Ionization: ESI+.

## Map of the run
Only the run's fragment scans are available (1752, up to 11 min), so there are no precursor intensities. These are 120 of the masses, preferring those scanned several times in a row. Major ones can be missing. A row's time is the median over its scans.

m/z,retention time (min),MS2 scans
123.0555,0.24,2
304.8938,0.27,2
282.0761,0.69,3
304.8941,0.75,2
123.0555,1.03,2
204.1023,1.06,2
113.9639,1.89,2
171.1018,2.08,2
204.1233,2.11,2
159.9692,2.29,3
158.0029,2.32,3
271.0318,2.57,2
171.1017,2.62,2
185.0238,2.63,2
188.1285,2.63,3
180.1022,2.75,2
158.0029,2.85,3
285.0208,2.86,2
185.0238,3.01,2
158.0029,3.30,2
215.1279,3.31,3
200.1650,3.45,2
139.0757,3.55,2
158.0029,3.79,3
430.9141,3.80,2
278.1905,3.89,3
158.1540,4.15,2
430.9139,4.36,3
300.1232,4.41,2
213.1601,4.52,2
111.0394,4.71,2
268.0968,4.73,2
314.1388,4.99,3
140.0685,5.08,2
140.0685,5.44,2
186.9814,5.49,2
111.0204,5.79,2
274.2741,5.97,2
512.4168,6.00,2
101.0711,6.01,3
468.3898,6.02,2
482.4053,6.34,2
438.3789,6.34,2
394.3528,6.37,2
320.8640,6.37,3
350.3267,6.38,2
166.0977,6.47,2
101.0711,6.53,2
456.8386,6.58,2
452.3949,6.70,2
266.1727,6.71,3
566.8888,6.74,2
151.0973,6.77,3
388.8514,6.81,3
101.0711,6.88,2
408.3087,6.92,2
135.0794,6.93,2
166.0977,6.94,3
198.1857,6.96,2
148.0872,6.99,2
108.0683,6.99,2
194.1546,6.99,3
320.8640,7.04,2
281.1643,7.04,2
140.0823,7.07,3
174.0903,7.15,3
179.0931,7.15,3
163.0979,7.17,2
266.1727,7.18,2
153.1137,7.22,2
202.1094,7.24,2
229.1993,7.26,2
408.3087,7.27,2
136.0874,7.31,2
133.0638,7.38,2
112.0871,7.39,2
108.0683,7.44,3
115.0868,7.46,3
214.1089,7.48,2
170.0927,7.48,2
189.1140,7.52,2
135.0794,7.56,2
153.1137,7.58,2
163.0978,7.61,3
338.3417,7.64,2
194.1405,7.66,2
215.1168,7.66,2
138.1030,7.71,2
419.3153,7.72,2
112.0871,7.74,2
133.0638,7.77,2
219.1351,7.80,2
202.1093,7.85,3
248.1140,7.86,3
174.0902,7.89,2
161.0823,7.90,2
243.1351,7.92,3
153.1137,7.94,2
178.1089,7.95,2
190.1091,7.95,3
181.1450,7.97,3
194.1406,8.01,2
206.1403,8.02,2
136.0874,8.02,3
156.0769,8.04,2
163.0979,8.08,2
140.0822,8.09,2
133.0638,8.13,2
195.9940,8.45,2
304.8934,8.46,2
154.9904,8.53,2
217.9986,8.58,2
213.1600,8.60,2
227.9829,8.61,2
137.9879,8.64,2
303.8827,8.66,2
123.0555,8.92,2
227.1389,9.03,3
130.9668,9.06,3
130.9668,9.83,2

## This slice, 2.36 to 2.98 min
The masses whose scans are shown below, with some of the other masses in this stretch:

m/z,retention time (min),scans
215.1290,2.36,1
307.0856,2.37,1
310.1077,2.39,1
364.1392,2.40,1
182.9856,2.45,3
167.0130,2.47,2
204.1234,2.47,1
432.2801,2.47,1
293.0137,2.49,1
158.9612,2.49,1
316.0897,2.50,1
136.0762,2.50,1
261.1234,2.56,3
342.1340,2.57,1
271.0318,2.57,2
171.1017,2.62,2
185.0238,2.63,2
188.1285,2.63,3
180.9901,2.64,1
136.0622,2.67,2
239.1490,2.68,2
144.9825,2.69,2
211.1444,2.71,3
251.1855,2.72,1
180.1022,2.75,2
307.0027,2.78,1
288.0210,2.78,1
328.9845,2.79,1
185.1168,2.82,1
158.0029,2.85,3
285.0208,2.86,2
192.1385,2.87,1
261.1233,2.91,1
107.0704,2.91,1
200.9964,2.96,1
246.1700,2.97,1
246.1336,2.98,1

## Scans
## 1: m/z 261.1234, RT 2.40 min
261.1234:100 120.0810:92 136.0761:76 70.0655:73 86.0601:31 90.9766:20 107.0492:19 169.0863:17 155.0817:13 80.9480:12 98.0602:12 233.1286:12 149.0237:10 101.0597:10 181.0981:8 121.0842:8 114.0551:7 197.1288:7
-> The ion is C14H17N2O3+.
Fragment ions: m/z 70.0655 C4H8N+; m/z 86.0601 C4H8NO+; m/z 98.0602 C5H8NO+; m/z 101.0597 C5H9O2+; m/z 107.0492 C7H7O+; m/z 114.0551 C5H8NO2+; m/z 120.0810 C8H10N+; m/z 136.0761 C8H10NO+; m/z 149.0237 C8H5O3+; m/z 155.0817 C7H11N2O2+; m/z 169.0863 C9H13O3+; m/z 181.0981 C9H13N2O2+; m/z 233.1286 C13H17N2O2+; m/z 261.1234 C14H17N2O3+ precursor

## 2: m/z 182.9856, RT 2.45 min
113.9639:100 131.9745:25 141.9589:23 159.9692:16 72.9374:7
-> Likely inorganic or metal-containing ion.

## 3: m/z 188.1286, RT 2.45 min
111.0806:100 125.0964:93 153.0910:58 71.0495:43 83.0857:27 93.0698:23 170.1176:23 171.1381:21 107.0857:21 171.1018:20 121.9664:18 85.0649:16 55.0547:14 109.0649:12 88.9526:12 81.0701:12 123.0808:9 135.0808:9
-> The ion is C9H18NO3+.
Fragment ions: m/z 55.0547 C4H7+; m/z 71.0495 C4H7O+; m/z 81.0701 C6H9+; m/z 83.0857 C6H11+; m/z 85.0649 C5H9O+; m/z 93.0698 C7H9+; m/z 107.0857 C8H11+; m/z 109.0649 C7H9O+; m/z 111.0806 C7H11O+; m/z 123.0808 C8H11O+; m/z 125.0964 C8H13O+; m/z 135.0808 C9H11O+; m/z 153.0910 C9H13O2+; m/z 170.1176 C9H16NO2+; m/z 171.1018 C9H15O3+

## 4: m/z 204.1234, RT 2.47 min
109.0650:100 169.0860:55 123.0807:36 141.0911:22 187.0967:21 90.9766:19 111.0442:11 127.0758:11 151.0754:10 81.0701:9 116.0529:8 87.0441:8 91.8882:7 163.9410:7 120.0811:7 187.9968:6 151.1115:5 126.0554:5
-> The ion is C9H18NO4+.
Fragment ions: m/z 81.0701 C6H9+; m/z 87.0441 C4H7O2+; m/z 109.0650 C7H9O+; m/z 111.0442 C6H7O2+; m/z 123.0807 C8H11O+; m/z 127.0758 C7H11O2+; m/z 141.0911 C8H13O2+; m/z 151.0754 C9H11O2+; m/z 169.0860 C9H13O3+; m/z 187.0967 C9H15O4+

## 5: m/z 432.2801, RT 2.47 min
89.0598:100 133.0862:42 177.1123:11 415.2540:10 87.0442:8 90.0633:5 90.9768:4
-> [M+NH4]+ of C18H38O10, probably Nonaethylene glycol, OCCOCCOCCOCCOCCOCCOCCOCCOCCO.
Fragment ions: m/z 87.0442 C4H7O2+; m/z 89.0598 C4H9O2+; m/z 133.0862 C6H13O3+; m/z 177.1123 C8H17O4+; m/z 415.2540 C18H39O10+
Ranked candidates for C18H38O10 [M+NH4]+: Nonaethylene glycol, OCCOCCOCCOCCOCCOCCOCCOCCOCCO: 0.86; not listed: 0.14

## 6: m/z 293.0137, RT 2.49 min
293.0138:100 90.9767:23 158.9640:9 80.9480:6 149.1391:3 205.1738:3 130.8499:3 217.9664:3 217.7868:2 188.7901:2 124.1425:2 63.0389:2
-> The ion is C9H10N4NaO2S2+. This ion alone may not settle the call.

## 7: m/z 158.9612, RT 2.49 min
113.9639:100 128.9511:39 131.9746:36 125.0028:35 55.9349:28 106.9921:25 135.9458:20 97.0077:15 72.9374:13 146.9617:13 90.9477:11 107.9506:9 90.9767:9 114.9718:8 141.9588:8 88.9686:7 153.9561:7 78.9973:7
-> Likely inorganic or metal-containing ion.

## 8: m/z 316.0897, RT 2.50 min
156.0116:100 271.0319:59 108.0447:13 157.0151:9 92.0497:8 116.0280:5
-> Losses from the precursor: C2H7N to 271.0319. Low-mass fragments fit 108.0447 C6H6NO+, 92.0497 C6H6N+. No confident formula. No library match.

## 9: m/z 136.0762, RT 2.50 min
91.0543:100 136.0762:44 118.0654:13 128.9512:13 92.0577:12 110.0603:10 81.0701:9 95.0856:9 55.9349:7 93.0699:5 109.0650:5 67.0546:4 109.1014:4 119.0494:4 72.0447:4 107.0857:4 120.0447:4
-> The ion is C8H10NO+. May be an in-source fragment.
Fragment ions: m/z 67.0546 C5H7+; m/z 72.0447 C3H6NO+; m/z 81.0701 C6H9+; m/z 91.0543 C7H7+; m/z 93.0699 C7H9+; m/z 109.0650 C7H9O+; m/z 110.0603 C6H8NO+; m/z 118.0654 C8H8N+; m/z 119.0494 C8H7O+; m/z 120.0447 C7H6NO+; m/z 136.0762 C8H10NO+ precursor

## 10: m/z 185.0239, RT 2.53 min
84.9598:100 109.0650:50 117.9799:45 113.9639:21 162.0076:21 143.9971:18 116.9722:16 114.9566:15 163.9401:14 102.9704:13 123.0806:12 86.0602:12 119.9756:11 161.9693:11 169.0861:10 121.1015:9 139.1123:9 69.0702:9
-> Likely inorganic or metal-containing ion.

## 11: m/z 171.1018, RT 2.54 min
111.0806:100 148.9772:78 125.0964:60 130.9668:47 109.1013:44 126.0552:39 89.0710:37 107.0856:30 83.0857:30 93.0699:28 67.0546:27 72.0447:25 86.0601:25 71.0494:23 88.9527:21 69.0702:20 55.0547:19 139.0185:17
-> Likely formula C9H14O3 ([M+H]+, ion C9H15O3+).
Fragment ions: m/z 55.0547 C4H7+; m/z 67.0546 C5H7+; m/z 69.0702 C5H9+; m/z 71.0494 C4H7O+; m/z 83.0857 C6H11+; m/z 93.0699 C7H9+; m/z 107.0856 C8H11+; m/z 109.1013 C8H13+; m/z 111.0806 C7H11O+; m/z 125.0964 C8H13O+

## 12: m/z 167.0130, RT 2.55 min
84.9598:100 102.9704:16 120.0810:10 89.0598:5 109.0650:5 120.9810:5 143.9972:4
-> Likely inorganic or metal-containing ion.

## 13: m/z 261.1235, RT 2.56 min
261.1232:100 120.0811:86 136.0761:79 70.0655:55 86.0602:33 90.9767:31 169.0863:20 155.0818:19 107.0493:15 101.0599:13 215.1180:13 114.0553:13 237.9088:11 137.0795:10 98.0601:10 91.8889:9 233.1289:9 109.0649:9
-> The ion is C14H17N2O3+.
Fragment ions: m/z 70.0655 C4H8N+; m/z 86.0602 C4H8NO+; m/z 98.0601 C5H8NO+; m/z 101.0599 C5H9O2+; m/z 107.0493 C7H7O+; m/z 109.0649 C7H9O+; m/z 114.0553 C5H8NO2+; m/z 120.0811 C8H10N+; m/z 136.0761 C8H10NO+; m/z 155.0818 C7H11N2O2+; m/z 169.0863 C9H13O3+; m/z 215.1180 C13H15N2O+; m/z 233.1289 C13H17N2O2+; m/z 261.1232 C14H17N2O3+ precursor

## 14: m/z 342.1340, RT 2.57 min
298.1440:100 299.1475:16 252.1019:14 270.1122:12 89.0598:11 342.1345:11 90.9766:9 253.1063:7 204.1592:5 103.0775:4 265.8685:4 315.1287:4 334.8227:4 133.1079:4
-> Losses from the precursor: CO2 to 298.1440. Candidate ion formulas, none certain: C19H20NO5+, score 0.79. Top candidate: [M+H]+ of C19H19NO5. If C19H20NO5+: fragments: 298.1440 C18H20NO3+, 270.1122 C16H16NO3+, 252.1019 C16H14NO2+. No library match.

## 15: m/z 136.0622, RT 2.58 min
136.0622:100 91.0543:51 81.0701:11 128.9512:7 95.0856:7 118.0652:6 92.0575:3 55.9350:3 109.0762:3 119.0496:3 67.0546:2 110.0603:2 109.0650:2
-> Tentative composition C5H6N5+.

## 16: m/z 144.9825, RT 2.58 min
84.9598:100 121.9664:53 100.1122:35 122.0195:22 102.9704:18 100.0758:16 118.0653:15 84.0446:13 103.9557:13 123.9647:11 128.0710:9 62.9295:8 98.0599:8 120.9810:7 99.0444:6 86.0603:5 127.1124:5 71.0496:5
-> Likely inorganic or metal-containing ion.

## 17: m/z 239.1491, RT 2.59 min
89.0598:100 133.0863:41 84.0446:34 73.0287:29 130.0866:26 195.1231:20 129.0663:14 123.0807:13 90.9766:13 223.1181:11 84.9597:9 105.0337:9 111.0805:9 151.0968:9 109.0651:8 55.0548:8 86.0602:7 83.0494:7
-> Likely formula C10H22O6 ([M+H]+, ion C10H23O6+).
Fragment ions: m/z 55.0548 C4H7+; m/z 73.0287 C3H5O2+; m/z 83.0494 C5H7O+; m/z 89.0598 C4H9O2+; m/z 105.0337 C7H5O+; m/z 109.0651 C7H9O+; m/z 111.0805 C7H11O+; m/z 123.0807 C8H11O+; m/z 133.0863 C6H13O3+; m/z 151.0968 C6H15O4+; m/z 195.1231 C8H19O5+; m/z 223.1181 C9H19O6+
Ranked candidates for C10H22O6 [M+H]+: pentaethylene glycol, OCCOCCOCCOCCOCCO: 0.39; not listed: 0.61

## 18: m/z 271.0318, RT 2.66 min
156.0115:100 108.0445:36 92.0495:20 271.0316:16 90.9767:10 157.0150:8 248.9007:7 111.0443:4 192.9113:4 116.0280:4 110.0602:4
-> Level 3: C9H10N4O2S2 | [M+H]+ | sulfamethizole or isomer | Cc1nnc(NS(=O)(=O)c2ccc(N)cc2)s1.
Fragment ions: m/z 92.0495 C6H6N+; m/z 108.0445 C6H6NO+; m/z 116.0280 C3H6N3S+; m/z 156.0115 C6H6NO2S+; m/z 271.0316 C9H11N4O2S2+ precursor

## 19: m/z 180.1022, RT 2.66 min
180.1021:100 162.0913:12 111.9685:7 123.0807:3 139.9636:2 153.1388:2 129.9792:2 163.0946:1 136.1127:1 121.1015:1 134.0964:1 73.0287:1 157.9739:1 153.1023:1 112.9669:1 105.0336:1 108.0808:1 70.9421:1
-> Likely formula C10H13NO2 ([M+H]+, ion C10H14NO2+).
Fragment ions: m/z 73.0287 C3H5O2+; m/z 105.0336 C7H5O+; m/z 108.0808 C7H10N+; m/z 121.1015 C9H13+; m/z 123.0807 C8H11O+; m/z 134.0964 C9H12N+; m/z 136.1127 C9H14N+; m/z 162.0913 C10H12NO+; m/z 180.1021 C10H14NO2+ precursor

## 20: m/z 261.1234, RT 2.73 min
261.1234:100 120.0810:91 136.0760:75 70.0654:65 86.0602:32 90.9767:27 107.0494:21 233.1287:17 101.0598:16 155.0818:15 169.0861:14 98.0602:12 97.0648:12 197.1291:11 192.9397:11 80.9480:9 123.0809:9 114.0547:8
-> [M+H]+ of C14H16N2O3: cyclo(tyrosyl-prolyl), O=C1NC(Cc2ccc(O)cc2)C(=O)N2CCCC12, or an isomer much like it.
Fragment ions: m/z 70.0654 C4H8N+; m/z 86.0602 C4H8NO+; m/z 97.0648 C6H9O+; m/z 98.0602 C5H8NO+; m/z 101.0598 C5H9O2+; m/z 107.0494 C7H7O+; m/z 114.0547 C5H8NO2+; m/z 120.0810 C8H10N+; m/z 123.0809 C8H11O+; m/z 136.0760 C8H10NO+; m/z 155.0818 C7H11N2O2+; m/z 169.0861 C9H13O3+; m/z 233.1287 C13H17N2O2+; m/z 261.1234 C14H17N2O3+ precursor
Ranked candidates for C14H16N2O3 [M+H]+: cyclo(tyrosyl-prolyl), O=C1NC(Cc2ccc(O)cc2)C(=O)N2CCCC12: 0.36; cyclo(Phe-4-Hyp), O=C1C(Cc2ccccc2)N=C(O)C2CC(O)CN12: 0.08; cyclo(-L-Phe-D-6-Hyp), O=C1C(Cc2ccccc2)N=C(O)C2(O)CCCN12: 0.07; O=C1NC2CCCN(C2=O)C1Cc1ccc(O)cc1: 0.06; not listed: 0.43

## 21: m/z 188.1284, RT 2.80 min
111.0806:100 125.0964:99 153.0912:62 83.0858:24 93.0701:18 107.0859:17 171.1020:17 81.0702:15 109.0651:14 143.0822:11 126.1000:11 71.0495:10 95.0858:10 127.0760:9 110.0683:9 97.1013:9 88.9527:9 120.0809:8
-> This mass peaks at the same time as that of scan 11, and together they fit one molecule, C9H14O3, as [M+H]+ there and [M+NH4]+ here. The ion is then C9H18NO3+.
Fragment ions: m/z 71.0495 C4H7O+; m/z 81.0702 C6H9+; m/z 83.0858 C6H11+; m/z 93.0701 C7H9+; m/z 95.0858 C7H11+; m/z 97.1013 C7H13+; m/z 107.0859 C8H11+; m/z 109.0651 C7H9O+; m/z 111.0806 C7H11O+; m/z 125.0964 C8H13O+; m/z 127.0760 C7H11O2+; m/z 153.0912 C9H13O2+; m/z 171.1020 C9H15O3+
Ranked candidates for C9H14O3 [M+NH4]+: 5-acetyl-4,4,5-trimethyloxolan-2-one, CC(=O)C1(C)OC(=O)CC1(C)C: 0.06; 7-acetyl-7-methyloxepan-2-one, CC(=O)C1(C)CCCCC(=O)O1: 0.04; not listed: 0.90

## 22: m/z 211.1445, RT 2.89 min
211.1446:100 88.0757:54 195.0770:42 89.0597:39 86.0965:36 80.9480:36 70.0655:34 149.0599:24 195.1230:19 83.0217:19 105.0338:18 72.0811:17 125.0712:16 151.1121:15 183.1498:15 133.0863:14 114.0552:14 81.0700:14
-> Likely formula C11H18N2O2 ([M+H]+, ion C11H19N2O2+).
Fragment ions: m/z 70.0655 C4H8N+; m/z 72.0811 C4H10N+; m/z 81.0700 C6H9+; m/z 86.0965 C5H12N+; m/z 88.0757 C4H10NO+; m/z 105.0338 C7H5O+; m/z 114.0552 C5H8NO2+; m/z 125.0712 C6H9N2O+; m/z 151.1121 C10H15O+; m/z 183.1498 C10H19N2O+; m/z 211.1446 C11H19N2O2+ precursor

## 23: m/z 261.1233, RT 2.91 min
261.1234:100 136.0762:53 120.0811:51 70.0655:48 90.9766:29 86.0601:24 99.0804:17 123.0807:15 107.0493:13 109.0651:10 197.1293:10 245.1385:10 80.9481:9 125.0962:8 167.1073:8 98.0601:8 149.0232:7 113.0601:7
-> The ion is C14H17N2O3+.
Fragment ions: m/z 70.0655 C4H8N+; m/z 86.0601 C4H8NO+; m/z 98.0601 C5H8NO+; m/z 99.0804 C6H11O+; m/z 107.0493 C7H7O+; m/z 109.0651 C7H9O+; m/z 113.0601 C6H9O2+; m/z 120.0811 C8H10N+; m/z 123.0807 C8H11O+; m/z 125.0962 C8H13O+; m/z 136.0762 C8H10NO+; m/z 149.0232 C8H5O3+; m/z 167.1073 C10H15O2+; m/z 261.1234 C14H17N2O3+ precursor

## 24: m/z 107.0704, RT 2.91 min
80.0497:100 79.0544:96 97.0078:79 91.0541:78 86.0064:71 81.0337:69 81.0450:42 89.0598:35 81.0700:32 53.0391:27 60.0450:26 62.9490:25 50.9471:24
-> Likely formula C4H10O3 ([M+H]+, ion C4H11O3+). Some main peaks are unassigned, so the spectrum may be mixed.

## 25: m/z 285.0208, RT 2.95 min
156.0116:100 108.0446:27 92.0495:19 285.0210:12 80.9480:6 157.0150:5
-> [M+H]+, C10H9ClN4O2S, Nc1ccc(S(=O)(=O)Nc2ccc(Cl)nn2)cc1, Sulfachloropyridazine [level 2] The spectrum does not separate it from Sulfaclozine (Nc1ccc(S(=O)(=O)Nc2cncc(Cl)n2)cc1).
Fragment ions: m/z 92.0495 C6H6N+; m/z 108.0446 C6H6NO+; m/z 156.0116 C6H6NO2S+; m/z 285.0210 C10H10ClN4O2S+ precursor

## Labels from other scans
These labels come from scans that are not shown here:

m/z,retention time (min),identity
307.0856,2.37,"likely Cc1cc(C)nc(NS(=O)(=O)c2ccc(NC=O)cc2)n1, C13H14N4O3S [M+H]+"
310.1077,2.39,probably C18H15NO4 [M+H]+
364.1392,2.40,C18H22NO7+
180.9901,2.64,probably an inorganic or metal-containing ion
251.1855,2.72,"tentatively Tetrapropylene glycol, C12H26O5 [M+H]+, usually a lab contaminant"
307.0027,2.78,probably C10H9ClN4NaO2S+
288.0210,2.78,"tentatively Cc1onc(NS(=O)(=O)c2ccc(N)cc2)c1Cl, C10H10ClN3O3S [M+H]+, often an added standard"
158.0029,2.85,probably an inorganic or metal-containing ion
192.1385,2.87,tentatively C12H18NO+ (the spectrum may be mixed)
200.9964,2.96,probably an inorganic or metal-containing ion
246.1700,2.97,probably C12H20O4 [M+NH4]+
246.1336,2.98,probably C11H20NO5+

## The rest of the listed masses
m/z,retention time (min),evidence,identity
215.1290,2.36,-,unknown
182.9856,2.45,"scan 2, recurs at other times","probably an inorganic or metal-containing ion (perhaps background, or a peak's tail)"
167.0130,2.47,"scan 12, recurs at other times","probably an inorganic or metal-containing ion (perhaps background, or a peak's tail)"
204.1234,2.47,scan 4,C9H18NO4+
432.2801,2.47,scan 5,"likely Nonaethylene glycol, C18H38O10 [M+NH4]+, usually a lab contaminant"
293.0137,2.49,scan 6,probably C9H10N4NaO2S2+
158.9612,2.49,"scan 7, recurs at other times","probably an inorganic or metal-containing ion (perhaps background, or a peak's tail)"
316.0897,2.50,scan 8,unknown
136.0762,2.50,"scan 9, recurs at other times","C8H10NO+ (perhaps background, or a peak's tail)"
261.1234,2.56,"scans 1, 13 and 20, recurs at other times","cyclo(tyrosyl-prolyl) or an isomer, C14H16N2O3 [M+H]+ (perhaps background, or a peak's tail)"
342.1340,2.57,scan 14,unknown
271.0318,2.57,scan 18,"tentatively sulfamethizole or an isomer, C9H10N4O2S2 [M+H]+, often an added standard"
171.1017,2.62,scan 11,probably C9H14O3 [M+H]+
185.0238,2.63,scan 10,probably an inorganic or metal-containing ion
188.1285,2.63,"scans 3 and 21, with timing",probably [M+NH4]+ of the molecule that gives 171.1017 (C9H14O3)
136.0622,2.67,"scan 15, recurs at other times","tentatively C5H6N5+ (perhaps background, or a peak's tail)"
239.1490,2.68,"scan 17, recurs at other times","probably C10H22O6 [M+H]+ (perhaps background, or a peak's tail)"
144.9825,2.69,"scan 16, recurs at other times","probably an inorganic or metal-containing ion (perhaps background, or a peak's tail)"
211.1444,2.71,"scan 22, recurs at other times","probably C11H18N2O2 [M+H]+ (perhaps background, or a peak's tail)"
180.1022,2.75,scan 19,probably C10H13NO2 [M+H]+
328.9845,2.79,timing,"probably [M+2Na-H]+ of the molecule that gives 285.0208 (putatively Sulfachloropyridazine or an isomer), often an added standard"
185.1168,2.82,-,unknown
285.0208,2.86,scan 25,"putatively Sulfachloropyridazine or an isomer, C10H9ClN4O2S [M+H]+, often an added standard"
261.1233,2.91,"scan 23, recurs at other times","C14H17N2O3+ (perhaps background, or a peak's tail)"
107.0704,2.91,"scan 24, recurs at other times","probably C4H10O3 [M+H]+ (the spectrum may be mixed) (perhaps background, or a peak's tail)"

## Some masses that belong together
- At 2.62 min, 2 masses probably come from one molecule, C9H14O3: 171.1017 [M+H]+ and 188.1285 [M+NH4]+.
- At 2.86 min, 2 masses probably come from one molecule, putatively Sulfachloropyridazine or an isomer (C10H9ClN4O2S), often an added standard: 285.0208 [M+H]+ and 328.9845 [M+2Na-H]+.